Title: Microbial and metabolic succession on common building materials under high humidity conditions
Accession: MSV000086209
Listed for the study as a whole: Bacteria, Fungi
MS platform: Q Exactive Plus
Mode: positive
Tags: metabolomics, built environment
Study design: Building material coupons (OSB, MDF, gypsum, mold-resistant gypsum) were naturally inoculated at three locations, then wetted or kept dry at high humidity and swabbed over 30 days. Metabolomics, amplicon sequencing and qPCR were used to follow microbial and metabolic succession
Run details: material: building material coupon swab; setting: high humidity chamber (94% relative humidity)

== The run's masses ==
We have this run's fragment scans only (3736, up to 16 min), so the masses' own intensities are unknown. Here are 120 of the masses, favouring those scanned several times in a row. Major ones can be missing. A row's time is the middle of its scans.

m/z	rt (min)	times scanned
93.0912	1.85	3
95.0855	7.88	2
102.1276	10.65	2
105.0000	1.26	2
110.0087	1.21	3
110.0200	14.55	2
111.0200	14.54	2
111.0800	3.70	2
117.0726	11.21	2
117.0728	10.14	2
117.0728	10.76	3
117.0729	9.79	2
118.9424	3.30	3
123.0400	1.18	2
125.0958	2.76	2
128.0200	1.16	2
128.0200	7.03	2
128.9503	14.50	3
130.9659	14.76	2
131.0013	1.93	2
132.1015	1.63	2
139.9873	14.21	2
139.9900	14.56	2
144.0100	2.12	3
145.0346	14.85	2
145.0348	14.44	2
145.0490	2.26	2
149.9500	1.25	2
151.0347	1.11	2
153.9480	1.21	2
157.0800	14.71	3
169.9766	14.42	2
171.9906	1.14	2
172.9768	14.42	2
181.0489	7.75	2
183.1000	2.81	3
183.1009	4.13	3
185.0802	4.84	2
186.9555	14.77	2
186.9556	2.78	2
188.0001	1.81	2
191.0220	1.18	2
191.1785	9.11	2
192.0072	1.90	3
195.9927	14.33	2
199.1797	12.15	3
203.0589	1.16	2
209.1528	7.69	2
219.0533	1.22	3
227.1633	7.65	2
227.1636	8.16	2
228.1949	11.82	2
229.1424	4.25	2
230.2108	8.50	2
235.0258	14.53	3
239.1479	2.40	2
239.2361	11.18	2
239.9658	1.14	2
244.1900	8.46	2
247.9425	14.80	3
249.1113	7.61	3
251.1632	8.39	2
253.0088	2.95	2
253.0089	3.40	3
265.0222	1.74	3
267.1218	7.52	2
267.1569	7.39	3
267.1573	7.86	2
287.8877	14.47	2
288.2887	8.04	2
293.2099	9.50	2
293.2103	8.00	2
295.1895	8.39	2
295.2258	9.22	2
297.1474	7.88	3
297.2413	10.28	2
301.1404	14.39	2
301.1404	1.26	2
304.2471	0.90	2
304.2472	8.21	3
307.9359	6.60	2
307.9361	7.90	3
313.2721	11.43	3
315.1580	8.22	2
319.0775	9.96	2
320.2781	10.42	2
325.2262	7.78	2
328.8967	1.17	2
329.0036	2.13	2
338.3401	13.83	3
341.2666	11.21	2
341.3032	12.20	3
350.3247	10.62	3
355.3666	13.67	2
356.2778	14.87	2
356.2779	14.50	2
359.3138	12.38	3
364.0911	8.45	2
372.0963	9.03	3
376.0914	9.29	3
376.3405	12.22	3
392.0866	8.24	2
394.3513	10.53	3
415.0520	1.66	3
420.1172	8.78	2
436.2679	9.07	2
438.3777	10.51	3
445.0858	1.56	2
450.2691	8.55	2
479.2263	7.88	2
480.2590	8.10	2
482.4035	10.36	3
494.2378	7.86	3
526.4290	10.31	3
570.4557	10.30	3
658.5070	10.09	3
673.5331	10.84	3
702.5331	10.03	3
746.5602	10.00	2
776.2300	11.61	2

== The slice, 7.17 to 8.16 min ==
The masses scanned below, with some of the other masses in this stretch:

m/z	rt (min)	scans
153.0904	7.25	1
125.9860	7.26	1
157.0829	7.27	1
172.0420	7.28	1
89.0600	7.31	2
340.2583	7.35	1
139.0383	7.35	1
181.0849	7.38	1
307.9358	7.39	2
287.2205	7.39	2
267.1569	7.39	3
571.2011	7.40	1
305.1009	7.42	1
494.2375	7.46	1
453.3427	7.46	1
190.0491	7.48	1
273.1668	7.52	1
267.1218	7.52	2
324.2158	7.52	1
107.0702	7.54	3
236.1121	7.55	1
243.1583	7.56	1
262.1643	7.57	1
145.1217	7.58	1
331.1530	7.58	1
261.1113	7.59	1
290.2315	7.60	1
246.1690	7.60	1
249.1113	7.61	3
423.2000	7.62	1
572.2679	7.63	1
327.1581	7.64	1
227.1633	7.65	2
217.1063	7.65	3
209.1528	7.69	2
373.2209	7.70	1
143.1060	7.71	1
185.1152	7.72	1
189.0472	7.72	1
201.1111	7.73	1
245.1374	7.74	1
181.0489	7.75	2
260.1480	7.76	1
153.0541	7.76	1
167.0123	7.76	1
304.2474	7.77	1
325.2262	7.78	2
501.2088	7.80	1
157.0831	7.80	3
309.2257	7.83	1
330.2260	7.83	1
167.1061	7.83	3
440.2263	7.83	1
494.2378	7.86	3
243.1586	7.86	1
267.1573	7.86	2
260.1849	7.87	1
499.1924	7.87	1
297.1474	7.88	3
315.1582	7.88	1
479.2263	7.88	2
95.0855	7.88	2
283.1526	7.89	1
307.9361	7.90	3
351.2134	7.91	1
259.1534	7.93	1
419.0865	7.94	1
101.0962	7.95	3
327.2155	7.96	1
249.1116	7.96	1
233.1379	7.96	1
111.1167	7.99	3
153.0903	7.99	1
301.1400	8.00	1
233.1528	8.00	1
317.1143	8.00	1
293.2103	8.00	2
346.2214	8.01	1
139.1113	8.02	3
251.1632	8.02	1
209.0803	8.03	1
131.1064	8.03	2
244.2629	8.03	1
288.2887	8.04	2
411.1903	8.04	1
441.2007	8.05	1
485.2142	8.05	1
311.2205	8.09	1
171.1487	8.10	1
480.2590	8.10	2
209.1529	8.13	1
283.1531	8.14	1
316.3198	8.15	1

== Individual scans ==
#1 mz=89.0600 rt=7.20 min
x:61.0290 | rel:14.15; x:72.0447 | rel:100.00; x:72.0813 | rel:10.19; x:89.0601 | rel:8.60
Ion formula probably C4H9O2+. A better scan would help confirm this. Some main peaks are unassigned, so the spectrum may be mixed.

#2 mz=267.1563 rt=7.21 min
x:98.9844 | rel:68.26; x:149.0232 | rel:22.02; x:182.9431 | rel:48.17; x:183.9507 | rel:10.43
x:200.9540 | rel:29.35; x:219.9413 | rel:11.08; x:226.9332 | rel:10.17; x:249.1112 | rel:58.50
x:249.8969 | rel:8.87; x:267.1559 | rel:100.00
Ion formula C13H24NaO4+; adduct and structure open. This ion alone may not settle the call. Some main peaks are unassigned, so the spectrum may be mixed.

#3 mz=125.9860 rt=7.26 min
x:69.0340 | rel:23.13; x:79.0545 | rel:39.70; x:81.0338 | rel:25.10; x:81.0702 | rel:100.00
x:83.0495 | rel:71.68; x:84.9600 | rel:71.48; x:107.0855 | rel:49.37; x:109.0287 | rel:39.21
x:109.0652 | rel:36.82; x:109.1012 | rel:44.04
Unassigned.

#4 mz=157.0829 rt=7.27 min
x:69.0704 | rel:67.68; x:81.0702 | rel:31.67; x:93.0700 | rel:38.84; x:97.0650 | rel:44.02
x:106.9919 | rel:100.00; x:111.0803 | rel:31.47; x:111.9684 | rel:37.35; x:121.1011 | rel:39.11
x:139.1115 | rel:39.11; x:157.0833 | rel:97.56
Ion formula probably C6H14NaO3+. A better scan would help confirm this. Some main peaks are unassigned, so the spectrum may be mixed.

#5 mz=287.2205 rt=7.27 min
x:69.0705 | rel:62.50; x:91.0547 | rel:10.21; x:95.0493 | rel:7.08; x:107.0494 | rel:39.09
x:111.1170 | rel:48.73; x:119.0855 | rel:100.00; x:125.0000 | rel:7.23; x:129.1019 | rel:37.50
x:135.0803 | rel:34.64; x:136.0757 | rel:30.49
Tentative formulas, best first: C16H31O4+, score 0.72. Top candidate: [M+H]+ of C16H30O4. Assuming C16H31O4+: fragments: 135.0803 C9H11O+, 119.0855 C9H11+, 111.1170 C8H15+, 107.0494 C7H7O+, 95.0493 C6H7O+, 91.0547 C7H7+, 69.0705 C5H9+.

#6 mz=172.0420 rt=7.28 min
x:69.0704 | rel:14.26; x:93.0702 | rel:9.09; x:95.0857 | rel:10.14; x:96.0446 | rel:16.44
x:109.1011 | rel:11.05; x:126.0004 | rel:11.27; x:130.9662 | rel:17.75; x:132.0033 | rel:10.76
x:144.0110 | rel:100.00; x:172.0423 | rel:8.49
Likely formula C7H9NO2S ([M+H]+, ion C7H10NO2S+).
Annotated peaks:
  69.0704 = C5H9+ loss of C2HNO2S
  93.0702 = C7H9+ loss of HNO2S
  96.0446 = C5H6NO+ loss of C2H4OS
  126.0004 = C5H4NOS+ loss of C2H6O
  144.0110 = C5H6NO2S+ loss of C2H4
  172.0423 = precursor

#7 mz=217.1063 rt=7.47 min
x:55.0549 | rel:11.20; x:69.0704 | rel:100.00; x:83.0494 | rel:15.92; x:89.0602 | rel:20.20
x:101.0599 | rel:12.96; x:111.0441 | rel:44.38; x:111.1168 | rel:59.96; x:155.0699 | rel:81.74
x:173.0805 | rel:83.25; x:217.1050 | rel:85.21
Likely formula C10H16O5 ([M+H]+, ion C10H17O5+).
Annotated peaks:
  55.0549 = C4H7+ loss of C6H10O5
  69.0704 = C5H9+ loss of C5H8O5
  83.0494 = C5H7O+ loss of C5H10O4
  89.0602 = C4H9O2+ loss of C6H8O3
  101.0599 = C5H9O2+ loss of C5H8O3
  111.0441 = C6H7O2+ loss of C4H10O3
  111.1168 = C8H15+ loss of C2H2O5
  155.0699 = C8H11O3+ loss of C2H6O2
  173.0805 = C8H13O4+ loss of C2H4O
  217.1050 = precursor

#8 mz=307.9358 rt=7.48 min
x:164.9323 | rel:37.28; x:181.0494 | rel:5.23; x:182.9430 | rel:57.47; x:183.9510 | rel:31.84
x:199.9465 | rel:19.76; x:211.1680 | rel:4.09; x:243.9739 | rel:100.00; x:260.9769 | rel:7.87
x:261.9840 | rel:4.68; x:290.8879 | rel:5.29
Likely inorganic or metal-containing ion.

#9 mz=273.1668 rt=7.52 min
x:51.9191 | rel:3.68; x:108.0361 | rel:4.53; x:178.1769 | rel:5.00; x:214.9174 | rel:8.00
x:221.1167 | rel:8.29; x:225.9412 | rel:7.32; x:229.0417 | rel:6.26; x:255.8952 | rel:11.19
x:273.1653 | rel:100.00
Ion formula probably C12H26NaO5+. This ion alone may not settle the call.

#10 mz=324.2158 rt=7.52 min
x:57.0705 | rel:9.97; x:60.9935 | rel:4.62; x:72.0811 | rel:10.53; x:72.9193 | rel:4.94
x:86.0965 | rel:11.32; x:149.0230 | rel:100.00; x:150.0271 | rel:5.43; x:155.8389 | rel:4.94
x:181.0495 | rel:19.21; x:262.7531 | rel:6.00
Tentatively CCCCCCCC(C)NC(Cc1ccc(O)c(O)c1)C(=O)O or a related isomer (C18H29NO4, [M+H]+).
Chance of each structure for C18H29NO4 [M+H]+:
  CCCCCCCC(C)NC(Cc1ccc(O)c(O)c1)C(=O)O 0.36
  something else 0.64
Annotated peaks:
  57.0705 = C4H9+
  72.0811 = C4H10N+
  86.0965 = C5H12N+
  149.0230 = C8H5O3+
  181.0495 = C9H9O4+ loss of C9H21N

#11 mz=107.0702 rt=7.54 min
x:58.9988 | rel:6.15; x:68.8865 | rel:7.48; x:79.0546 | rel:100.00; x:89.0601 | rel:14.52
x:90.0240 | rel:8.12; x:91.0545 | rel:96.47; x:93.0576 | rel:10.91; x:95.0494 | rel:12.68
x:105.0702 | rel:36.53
Ion formula C4H11O3+; adduct and structure open. A better scan would help confirm this. Some main peaks are unassigned, so the spectrum may be mixed.

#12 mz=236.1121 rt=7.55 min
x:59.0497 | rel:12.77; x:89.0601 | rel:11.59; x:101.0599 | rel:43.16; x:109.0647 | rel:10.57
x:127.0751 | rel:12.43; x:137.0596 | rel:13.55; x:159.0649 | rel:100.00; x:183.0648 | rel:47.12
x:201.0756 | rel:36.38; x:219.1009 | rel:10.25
Ion formula probably C9H18NO6+.
Chance of each structure for C9H14O6 [M+NH4]+:
  triacetin, CC(=O)OCC(COC(C)=O)OC(C)=O 0.22
  something else 0.78
Annotated peaks:
  59.0497 = C3H7O+ loss of C6H11NO5
  89.0601 = C4H9O2+ loss of C5H9NO4
  101.0599 = C5H9O2+ loss of C4H9NO4
  109.0647 = C7H9O+
  127.0751 = C7H11O2+ loss of C2H7NO4
  137.0596 = C8H9O2+
  159.0649 = C7H11O4+ loss of C2H7NO2
  183.0648 = C9H11O4+ loss of 2 H2O + NH3
  201.0756 = C9H13O5+ loss of H2O + NH3

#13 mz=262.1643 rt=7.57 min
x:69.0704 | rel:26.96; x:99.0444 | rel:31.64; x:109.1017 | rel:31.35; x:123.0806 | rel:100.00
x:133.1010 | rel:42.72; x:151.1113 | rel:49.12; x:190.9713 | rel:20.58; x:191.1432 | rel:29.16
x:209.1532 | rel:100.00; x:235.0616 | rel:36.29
Low-mass fragments fit 109.1017 C8H13+, 99.0444 C5H7O2+, 69.0704 C5H9+.

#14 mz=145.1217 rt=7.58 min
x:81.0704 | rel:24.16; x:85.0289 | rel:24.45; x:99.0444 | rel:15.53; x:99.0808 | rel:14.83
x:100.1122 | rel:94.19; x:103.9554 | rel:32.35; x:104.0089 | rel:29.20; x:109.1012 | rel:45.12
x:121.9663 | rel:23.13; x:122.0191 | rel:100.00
Likely formula C8H16O2 ([M+H]+, ion C8H17O2+). Some main peaks are unassigned, so the spectrum may be mixed.

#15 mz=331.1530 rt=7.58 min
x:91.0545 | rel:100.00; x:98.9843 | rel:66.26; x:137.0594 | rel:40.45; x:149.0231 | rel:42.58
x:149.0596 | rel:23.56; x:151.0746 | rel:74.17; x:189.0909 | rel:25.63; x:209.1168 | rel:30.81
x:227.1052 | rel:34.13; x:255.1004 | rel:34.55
Likely formula C19H22O5 ([M+H]+, ion C19H23O5+).
Annotated peaks:
  91.0545 = C7H7+
  137.0594 = C8H9O2+ loss of C11H14O3
  149.0231 = C8H5O3+ loss of C11H18O2
  149.0596 = C9H9O2+ loss of C10H14O3
  151.0746 = C9H11O2+ loss of C10H12O3
  189.0909 = C12H13O2+ loss of C7H10O3
  209.1168 = C12H17O3+ loss of C7H6O2
  227.1052 = C15H15O2+ loss of C4H8O3
  255.1004 = C16H15O3+ loss of C3H8O2

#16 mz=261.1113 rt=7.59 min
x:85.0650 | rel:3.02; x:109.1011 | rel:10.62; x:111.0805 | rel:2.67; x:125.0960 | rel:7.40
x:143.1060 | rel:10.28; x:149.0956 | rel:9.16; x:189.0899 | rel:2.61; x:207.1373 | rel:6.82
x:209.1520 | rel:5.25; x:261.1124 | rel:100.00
Ion formula probably C15H17O4+.
Annotated peaks:
  85.0650 = C5H9O+ loss of C10H8O3
  109.1011 = C8H13+ loss of C7H4O4
  111.0805 = C7H11O+ loss of C8H6O3
  125.0960 = C8H13O+ loss of C7H4O3
  149.0956 = C10H13O+ loss of C5H4O3
  189.0899 = C12H13O2+ loss of C3H4O2
  261.1124 = precursor

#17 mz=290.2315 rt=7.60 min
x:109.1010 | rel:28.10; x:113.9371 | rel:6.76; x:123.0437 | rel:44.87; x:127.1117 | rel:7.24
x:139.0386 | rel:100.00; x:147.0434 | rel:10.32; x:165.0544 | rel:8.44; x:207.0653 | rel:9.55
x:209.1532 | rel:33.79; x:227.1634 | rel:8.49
Ion formula probably C15H32NO4+.

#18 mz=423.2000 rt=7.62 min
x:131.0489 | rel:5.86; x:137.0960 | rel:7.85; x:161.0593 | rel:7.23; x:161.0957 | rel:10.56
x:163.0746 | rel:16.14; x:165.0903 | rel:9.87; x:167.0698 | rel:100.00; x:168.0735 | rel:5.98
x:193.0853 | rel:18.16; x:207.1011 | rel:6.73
[M+H]+ of C22H30O8; best candidate, uncertain: 5,5'-Dimethoxysecoisolariciresinol, COc1cc(CC(CO)C(CO)Cc2cc(OC)c(O)c(OC)c2)cc(OC)c1O.
Chance of each structure for C22H30O8 [M+H]+:
  5,5'-Dimethoxysecoisolariciresinol, COc1cc(CC(CO)C(CO)Cc2cc(OC)c(O)c(OC)c2)cc(OC)c1O 0.53
  COc1cc(CC(O)C(O)CC(O)CCc2cc(OC)c(O)c(OC)c2)ccc1O 0.04
  something else 0.43
Annotated peaks:
  131.0489 = C9H7O+
  137.0960 = C9H13O+
  161.0593 = C10H9O2+
  161.0957 = C11H13O+
  163.0746 = C10H11O2+
  165.0903 = C10H13O2+
  167.0698 = C9H11O3+
  193.0853 = C11H13O3+
  207.1011 = C12H15O3+

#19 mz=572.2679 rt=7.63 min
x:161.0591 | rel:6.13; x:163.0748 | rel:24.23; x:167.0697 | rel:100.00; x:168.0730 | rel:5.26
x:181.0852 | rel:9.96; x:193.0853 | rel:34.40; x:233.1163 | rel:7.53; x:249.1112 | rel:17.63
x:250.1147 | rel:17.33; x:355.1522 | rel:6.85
Tentatively Ssioriside, COc1cc(CC(CO)C(COC2OCC(O)C(O)C2O)Cc2cc(OC)c(O)c(OC)c2)cc(OC)c1O or a related isomer (C27H38O12, [M+NH4]+).
Annotated peaks:
  161.0591 = C10H9O2+
  163.0748 = C10H11O2+
  167.0697 = C9H11O3+
  181.0852 = C10H13O3+
  193.0853 = C11H13O3+
  233.1163 = C14H17O3+
  249.1112 = C14H17O4+

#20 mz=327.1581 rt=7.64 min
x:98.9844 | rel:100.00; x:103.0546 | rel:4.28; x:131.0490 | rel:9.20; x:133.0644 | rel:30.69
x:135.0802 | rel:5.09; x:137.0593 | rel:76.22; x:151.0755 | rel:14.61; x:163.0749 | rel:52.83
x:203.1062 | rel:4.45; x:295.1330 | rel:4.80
Ion formula C20H23O4+; adduct and structure open.
Annotated peaks:
  103.0546 = C8H7+
  131.0490 = C9H7O+ loss of C11H16O3
  133.0644 = C9H9O+ loss of C11H14O3
  135.0802 = C9H11O+ loss of C11H12O3
  137.0593 = C8H9O2+ loss of C12H14O2
  151.0755 = C9H11O2+ loss of C11H12O2
  163.0749 = C10H11O2+ loss of C10H12O2
  203.1062 = C13H15O2+ loss of C7H8O2
  295.1330 = C19H19O3+ loss of CH4O

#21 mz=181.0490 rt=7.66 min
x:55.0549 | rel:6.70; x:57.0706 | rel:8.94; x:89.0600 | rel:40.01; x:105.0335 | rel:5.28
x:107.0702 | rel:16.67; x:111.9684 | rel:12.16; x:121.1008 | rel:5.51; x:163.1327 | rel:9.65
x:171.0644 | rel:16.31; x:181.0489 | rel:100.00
Ion formula probably C9H9O4+.

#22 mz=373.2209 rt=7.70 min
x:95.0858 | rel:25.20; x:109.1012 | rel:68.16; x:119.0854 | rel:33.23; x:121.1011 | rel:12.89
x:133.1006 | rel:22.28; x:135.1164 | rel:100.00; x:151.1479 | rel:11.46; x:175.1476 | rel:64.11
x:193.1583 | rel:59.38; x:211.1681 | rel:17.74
Likely formula C19H32O7 ([M+H]+, ion C19H33O7+). Class: Fatty Acyls.
Chance of each structure for C19H32O7 [M+H]+:
  CC1=CC(=O)CC(C)(C)C1CCC(C)OC1OC(CO)C(O)C(O)C1O 0.12
  something else 0.88
Annotated peaks:
  95.0858 = C7H11+
  109.1012 = C8H13+
  119.0854 = C9H11+
  121.1011 = C9H13+
  133.1006 = C10H13+
  135.1164 = C10H15+
  151.1479 = C11H19+
  175.1476 = C13H19+ loss of C6H14O7
  193.1583 = C13H21O+ loss of C6H12O6
  211.1681 = C13H23O2+ loss of C6H10O5

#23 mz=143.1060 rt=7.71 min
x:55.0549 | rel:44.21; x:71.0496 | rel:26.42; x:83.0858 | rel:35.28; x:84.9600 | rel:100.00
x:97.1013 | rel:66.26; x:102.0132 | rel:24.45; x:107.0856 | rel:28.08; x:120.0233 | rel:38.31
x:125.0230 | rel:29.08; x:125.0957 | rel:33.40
Ion formula C8H15O2+; adduct and structure open. Possibly formed in the source.
Annotated peaks:
  55.0549 = C4H7+ loss of C4H8O2
  71.0496 = C4H7O+ loss of C4H8O
  83.0858 = C6H11+ loss of C2H4O2
  97.1013 = C7H13+ loss of CH2O2
  107.0856 = C8H11+ loss of 2 H2O
  125.0957 = C8H13O+ loss of H2O

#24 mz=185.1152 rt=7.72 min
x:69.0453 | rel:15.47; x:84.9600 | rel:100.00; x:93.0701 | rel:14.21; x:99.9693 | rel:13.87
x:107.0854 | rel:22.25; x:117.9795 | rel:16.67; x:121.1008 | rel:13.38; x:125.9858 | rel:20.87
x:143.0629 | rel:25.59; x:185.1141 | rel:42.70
Ion formula probably C10H17O3+. A better scan would help confirm this. Some main peaks are unassigned, so the spectrum may be mixed.

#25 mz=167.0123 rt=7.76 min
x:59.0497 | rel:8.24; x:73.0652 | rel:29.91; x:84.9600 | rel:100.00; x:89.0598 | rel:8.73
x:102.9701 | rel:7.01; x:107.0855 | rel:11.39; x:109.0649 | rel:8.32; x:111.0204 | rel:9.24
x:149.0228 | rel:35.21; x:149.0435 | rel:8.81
Likely inorganic or metal-containing ion. A better scan would help confirm this.

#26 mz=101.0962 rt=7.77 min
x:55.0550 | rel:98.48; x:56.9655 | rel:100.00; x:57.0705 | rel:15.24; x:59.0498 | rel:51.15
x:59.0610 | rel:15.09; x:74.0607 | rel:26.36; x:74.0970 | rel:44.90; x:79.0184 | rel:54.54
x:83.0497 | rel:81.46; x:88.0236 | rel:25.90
Ion formula probably C6H13O+. A better scan would help confirm this. Some main peaks are unassigned, so the spectrum may be mixed.

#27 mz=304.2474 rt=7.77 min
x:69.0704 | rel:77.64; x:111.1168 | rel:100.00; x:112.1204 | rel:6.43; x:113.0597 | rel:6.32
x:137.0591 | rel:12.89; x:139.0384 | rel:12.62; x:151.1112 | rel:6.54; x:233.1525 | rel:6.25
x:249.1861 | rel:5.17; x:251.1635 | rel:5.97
Tentatively 2,2,4-Trimethyl-1,3-pentadienol diisobutyrate, CC(C)C(=O)OCC(C)(C)C(OC(=O)C(C)C)C(C)C or a related isomer (C16H30O4, [M+NH4]+).
Chance of each structure for C16H30O4 [M+NH4]+:
  2,2,4-Trimethyl-1,3-pentadienol diisobutyrate, CC(C)C(=O)OCC(C)(C)C(OC(=O)C(C)C)C(C)C 0.25
  2,4,4-trimethylpentane-1,3-diyl bis(2-methylpropanoate), CC(C)C(=O)OCC(C)C(OC(=O)C(C)C)C(C)(C)C 0.05
  (3-butanoyloxy-2,2,4-trimethylpentyl) butanoate, CCCC(=O)OCC(C)(C)C(OC(=O)CCC)C(C)C 0.04
  something else 0.66
Annotated peaks:
  69.0704 = C5H9+
  111.1168 = C8H15+ loss of C8H19NO4
  113.0597 = C6H9O2+
  137.0591 = C8H9O2+
  151.1112 = C10H15O+

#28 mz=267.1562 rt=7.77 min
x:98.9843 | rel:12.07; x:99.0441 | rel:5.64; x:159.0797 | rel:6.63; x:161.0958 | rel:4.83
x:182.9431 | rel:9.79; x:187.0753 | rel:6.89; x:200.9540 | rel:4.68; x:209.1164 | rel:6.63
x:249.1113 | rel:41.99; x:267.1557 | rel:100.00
No annotation.

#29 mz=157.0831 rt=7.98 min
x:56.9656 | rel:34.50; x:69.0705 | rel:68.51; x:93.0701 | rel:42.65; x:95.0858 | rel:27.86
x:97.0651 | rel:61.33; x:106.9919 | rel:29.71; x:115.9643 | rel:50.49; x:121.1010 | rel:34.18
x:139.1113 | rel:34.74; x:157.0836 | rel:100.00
Ion formula probably C6H14NaO3+. A better scan would help confirm this.

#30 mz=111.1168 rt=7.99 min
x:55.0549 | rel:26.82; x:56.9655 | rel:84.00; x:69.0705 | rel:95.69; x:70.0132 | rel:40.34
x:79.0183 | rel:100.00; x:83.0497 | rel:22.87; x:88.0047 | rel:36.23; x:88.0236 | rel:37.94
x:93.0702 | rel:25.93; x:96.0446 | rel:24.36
Ion formula C8H15+; adduct and structure open. A better scan would help confirm this. Some main peaks are unassigned, so the spectrum may be mixed.

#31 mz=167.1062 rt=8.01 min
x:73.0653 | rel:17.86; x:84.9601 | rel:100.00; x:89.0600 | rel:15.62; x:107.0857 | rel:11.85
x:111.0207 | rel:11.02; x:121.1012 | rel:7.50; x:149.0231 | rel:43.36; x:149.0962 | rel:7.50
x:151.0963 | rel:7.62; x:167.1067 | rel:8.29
Likely formula C10H14O2 ([M+H]+, ion C10H15O2+). Some main peaks are unassigned, so the spectrum may be mixed.

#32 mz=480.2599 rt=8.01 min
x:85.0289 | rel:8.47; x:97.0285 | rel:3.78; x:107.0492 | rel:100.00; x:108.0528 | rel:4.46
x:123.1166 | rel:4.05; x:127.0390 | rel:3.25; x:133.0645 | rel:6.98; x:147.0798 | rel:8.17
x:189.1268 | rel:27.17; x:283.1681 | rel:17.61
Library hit: 2-[1,7-bis(4-hydroxyphenyl)heptan-3-yloxy]-6-(hydroxymethyl)oxane-3,4,5-triol; C25H34O8; [M+NH4]+; OCC1OC(OC(CCCCc2ccc(O)cc2)CCc2ccc(O)cc2)C(O)C(O)C1O. Stereochemistry is not determined.
Annotated peaks:
  85.0289 = C4H5O2+
  97.0285 = C5H5O2+
  107.0492 = C7H7O+
  127.0390 = C6H7O3+
  133.0645 = C9H9O+
  147.0798 = C10H11O+
  189.1268 = C13H17O+
  283.1681 = C19H23O2+ loss of C6H15NO6

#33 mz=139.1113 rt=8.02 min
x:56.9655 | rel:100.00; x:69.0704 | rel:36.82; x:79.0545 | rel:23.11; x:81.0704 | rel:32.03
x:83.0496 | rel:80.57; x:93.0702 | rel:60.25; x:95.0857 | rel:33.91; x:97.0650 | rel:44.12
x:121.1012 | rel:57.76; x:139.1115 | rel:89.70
Ion formula C9H15O+; adduct and structure open.
Annotated peaks:
  69.0704 = C5H9+ loss of C4H6O
  79.0545 = C6H7+ loss of C3H8O
  81.0704 = C6H9+ loss of C3H6O
  83.0496 = C5H7O+ loss of C4H8
  93.0702 = C7H9+ loss of C2H6O
  95.0857 = C7H11+ loss of C2H4O
  97.0650 = C6H9O+ loss of C3H6
  121.1012 = C9H13+ loss of H2O
  139.1115 = precursor

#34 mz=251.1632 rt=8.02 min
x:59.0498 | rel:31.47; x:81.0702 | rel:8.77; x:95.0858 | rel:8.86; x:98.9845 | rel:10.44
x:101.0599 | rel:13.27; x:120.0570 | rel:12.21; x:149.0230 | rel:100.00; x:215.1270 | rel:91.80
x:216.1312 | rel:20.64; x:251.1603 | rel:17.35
Ion formula probably C15H23O3+. Some main peaks are unassigned, so the spectrum may be mixed.

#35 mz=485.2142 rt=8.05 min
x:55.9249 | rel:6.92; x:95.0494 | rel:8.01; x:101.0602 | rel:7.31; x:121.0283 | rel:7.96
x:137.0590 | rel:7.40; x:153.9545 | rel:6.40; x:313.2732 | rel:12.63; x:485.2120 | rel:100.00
Elutes with scan 32, and together they fit one molecule, C25H34O8, as [M+NH4]+ there and [M+Na]+ here. The ion is then C25H34NaO8+.
Annotated peaks:
  95.0494 = C6H7O+
  101.0602 = C5H9O2+
  121.0283 = C7H5O2+
  137.0590 = C8H9O2+
  485.2120 = precursor

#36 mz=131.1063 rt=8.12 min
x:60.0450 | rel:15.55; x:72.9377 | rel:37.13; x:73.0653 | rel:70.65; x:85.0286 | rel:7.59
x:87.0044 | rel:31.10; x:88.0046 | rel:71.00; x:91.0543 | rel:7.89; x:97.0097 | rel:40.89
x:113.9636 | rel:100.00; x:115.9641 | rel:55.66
Likely formula C7H14O2 ([M+H]+, ion C7H15O2+). Some main peaks are unassigned, so the spectrum may be mixed.

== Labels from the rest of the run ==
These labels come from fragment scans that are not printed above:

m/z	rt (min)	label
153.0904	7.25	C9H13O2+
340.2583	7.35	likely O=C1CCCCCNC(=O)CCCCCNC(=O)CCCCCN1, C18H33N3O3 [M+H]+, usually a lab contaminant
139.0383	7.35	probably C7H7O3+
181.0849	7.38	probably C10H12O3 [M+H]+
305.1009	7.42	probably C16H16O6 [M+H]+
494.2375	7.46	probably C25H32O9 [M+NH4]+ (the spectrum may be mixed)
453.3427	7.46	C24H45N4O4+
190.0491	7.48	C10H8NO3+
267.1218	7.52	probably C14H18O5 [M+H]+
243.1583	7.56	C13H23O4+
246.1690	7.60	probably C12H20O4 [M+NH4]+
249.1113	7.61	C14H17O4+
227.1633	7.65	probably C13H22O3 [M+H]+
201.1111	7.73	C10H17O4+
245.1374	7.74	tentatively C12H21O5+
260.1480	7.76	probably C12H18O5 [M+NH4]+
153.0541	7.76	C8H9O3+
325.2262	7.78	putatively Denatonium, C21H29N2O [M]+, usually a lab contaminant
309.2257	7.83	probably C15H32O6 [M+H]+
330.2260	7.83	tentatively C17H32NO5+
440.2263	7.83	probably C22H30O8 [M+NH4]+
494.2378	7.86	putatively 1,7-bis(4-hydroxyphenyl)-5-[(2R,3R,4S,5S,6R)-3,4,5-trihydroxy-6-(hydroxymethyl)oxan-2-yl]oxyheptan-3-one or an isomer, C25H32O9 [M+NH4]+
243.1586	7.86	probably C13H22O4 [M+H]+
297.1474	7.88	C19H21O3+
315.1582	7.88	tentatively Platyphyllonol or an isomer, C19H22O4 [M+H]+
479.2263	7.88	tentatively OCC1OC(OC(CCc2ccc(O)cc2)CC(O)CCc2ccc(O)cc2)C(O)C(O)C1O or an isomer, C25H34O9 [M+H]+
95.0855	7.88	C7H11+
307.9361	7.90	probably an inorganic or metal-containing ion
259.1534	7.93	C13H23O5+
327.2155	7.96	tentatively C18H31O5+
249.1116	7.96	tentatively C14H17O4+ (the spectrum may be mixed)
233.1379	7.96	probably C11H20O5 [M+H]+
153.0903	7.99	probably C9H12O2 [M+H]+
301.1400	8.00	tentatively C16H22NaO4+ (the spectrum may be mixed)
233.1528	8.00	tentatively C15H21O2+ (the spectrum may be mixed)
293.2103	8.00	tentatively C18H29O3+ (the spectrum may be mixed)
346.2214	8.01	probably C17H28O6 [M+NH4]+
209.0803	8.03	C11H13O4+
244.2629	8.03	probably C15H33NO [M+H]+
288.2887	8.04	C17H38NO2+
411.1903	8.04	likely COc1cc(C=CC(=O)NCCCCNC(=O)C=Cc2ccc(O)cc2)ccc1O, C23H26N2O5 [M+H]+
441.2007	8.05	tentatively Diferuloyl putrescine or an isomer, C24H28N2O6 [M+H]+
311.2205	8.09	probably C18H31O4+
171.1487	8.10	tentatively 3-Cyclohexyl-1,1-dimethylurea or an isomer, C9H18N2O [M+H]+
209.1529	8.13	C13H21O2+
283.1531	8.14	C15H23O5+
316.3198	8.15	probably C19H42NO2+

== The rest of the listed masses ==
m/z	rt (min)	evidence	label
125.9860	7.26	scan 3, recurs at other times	unknown (perhaps background, or a peak's tail)
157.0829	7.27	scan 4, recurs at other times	tentatively C6H14NaO3+ (the spectrum may be mixed) (perhaps background, or a peak's tail)
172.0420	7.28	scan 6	probably C7H9NO2S [M+H]+
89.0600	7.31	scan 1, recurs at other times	tentatively C4H9O2+ (the spectrum may be mixed) (perhaps background, or a peak's tail)
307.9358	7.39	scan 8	probably an inorganic or metal-containing ion
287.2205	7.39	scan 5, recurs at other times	unknown (perhaps background, or a peak's tail)
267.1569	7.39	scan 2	probably C13H24NaO4+ (the spectrum may be mixed)
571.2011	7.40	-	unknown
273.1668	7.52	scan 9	tentatively C12H26NaO5+
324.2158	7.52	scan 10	tentatively CCCCCCCC(C)NC(Cc1ccc(O)c(O)c1)C(=O)O or an isomer, C18H29NO4 [M+H]+
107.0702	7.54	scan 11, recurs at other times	probably C4H11O3+ (the spectrum may be mixed) (perhaps background, or a peak's tail)
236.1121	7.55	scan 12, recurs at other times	tentatively C9H18NO6+ (perhaps background, or a peak's tail)
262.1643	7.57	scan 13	unknown
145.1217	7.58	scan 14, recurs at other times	probably C8H16O2 [M+H]+ (the spectrum may be mixed) (perhaps background, or a peak's tail)
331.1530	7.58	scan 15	probably C19H22O5 [M+H]+
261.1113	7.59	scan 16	tentatively C15H17O4+
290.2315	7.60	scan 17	tentatively C15H32NO4+
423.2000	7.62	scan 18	tentatively 5,5'-Dimethoxysecoisolariciresinol, C22H30O8 [M+H]+
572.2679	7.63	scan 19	tentatively Ssioriside or an isomer, C27H38O12 [M+NH4]+
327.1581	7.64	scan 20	C20H23O4+
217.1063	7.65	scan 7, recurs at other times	probably C10H16O5 [M+H]+ (perhaps background, or a peak's tail)
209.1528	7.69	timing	probably [M+H-H2O]+ of the molecule that gives 227.1633 (C13H22O3)
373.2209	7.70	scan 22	probably C19H32O7 [M+H]+
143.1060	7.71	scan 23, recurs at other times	C8H15O2+ (perhaps background, or a peak's tail)
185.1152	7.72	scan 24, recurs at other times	tentatively C10H17O3+ (the spectrum may be mixed) (perhaps background, or a peak's tail)
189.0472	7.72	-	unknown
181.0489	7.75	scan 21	tentatively C9H9O4+
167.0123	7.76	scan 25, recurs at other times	probably an inorganic or metal-containing ion (perhaps background, or a peak's tail)
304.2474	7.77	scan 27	tentatively 2,2,4-Trimethyl-1,3-pentadienol diisobutyrate or an isomer, C16H30O4 [M+NH4]+, usually a lab contaminant
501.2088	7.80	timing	probably [M+Na]+ of the molecule that gives 479.2263 (C25H34O9)
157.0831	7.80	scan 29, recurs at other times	tentatively C6H14NaO3+ (perhaps background, or a peak's tail)
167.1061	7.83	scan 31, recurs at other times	probably C10H14O2 [M+H]+ (the spectrum may be mixed) (perhaps background, or a peak's tail)
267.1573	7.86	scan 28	unknown
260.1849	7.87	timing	probably [M+NH4]+ of the molecule that gives 243.1586 (C13H22O4)
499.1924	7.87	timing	probably [M+Na]+ of the molecule that gives 494.2378 (C25H32O9)
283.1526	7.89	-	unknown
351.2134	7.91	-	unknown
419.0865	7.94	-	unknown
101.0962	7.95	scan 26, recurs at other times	tentatively C6H13O+ (the spectrum may be mixed) (perhaps background, or a peak's tail)
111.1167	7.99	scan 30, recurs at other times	probably C8H15+ (the spectrum may be mixed) (perhaps background, or a peak's tail)
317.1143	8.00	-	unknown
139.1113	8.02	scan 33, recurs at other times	C9H15O+ (perhaps background, or a peak's tail)
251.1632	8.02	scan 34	tentatively C15H23O3+ (the spectrum may be mixed)
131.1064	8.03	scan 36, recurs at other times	probably C7H14O2 [M+H]+ (the spectrum may be mixed) (perhaps background, or a peak's tail)
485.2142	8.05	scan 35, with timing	probably [M+Na]+ of the molecule that gives 480.2590 (C25H34O8)
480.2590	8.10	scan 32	putatively 2-[1,7-bis(4-hydroxyphenyl)heptan-3-yloxy]-6-(hydroxymethyl)oxane-3,4,5-triol or an isomer, C25H34O8 [M+NH4]+

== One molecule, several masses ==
- At 7.65 min, 2 masses probably come from one molecule, C13H22O3: 227.1633 [M+H]+ and 209.1528 [M+H-H2O]+.
- At 7.86 min, 2 masses probably come from one molecule, putatively 1,7-bis(4-hydroxyphenyl)-5-[(2R,3R,4S,5S,6R)-3,4,5-trihydroxy-6-(hydroxymethyl)oxan-2-yl]oxyheptan-3-one or an isomer (C25H32O9): 494.2378 [M+NH4]+ and 499.1924 [M+Na]+.
- At 7.86 min, 2 masses probably come from one molecule, C13H22O4: 243.1586 [M+H]+ and 260.1849 [M+NH4]+.
- At 7.88 min, 2 masses probably come from one molecule, tentatively OCC1OC(OC(CCc2ccc(O)cc2)CC(O)CCc2ccc(O)cc2)C(O)C(O)C1O or an isomer (C25H34O9): 479.2263 [M+H]+ and 501.2088 [M+Na]+.
- At 8.10 min, 2 masses probably come from one molecule, putatively 2-[1,7-bis(4-hydroxyphenyl)heptan-3-yloxy]-6-(hydroxymethyl)oxane-3,4,5-triol or an isomer (C25H34O8): 480.2590 [M+NH4]+ and 485.2142 [M+Na]+.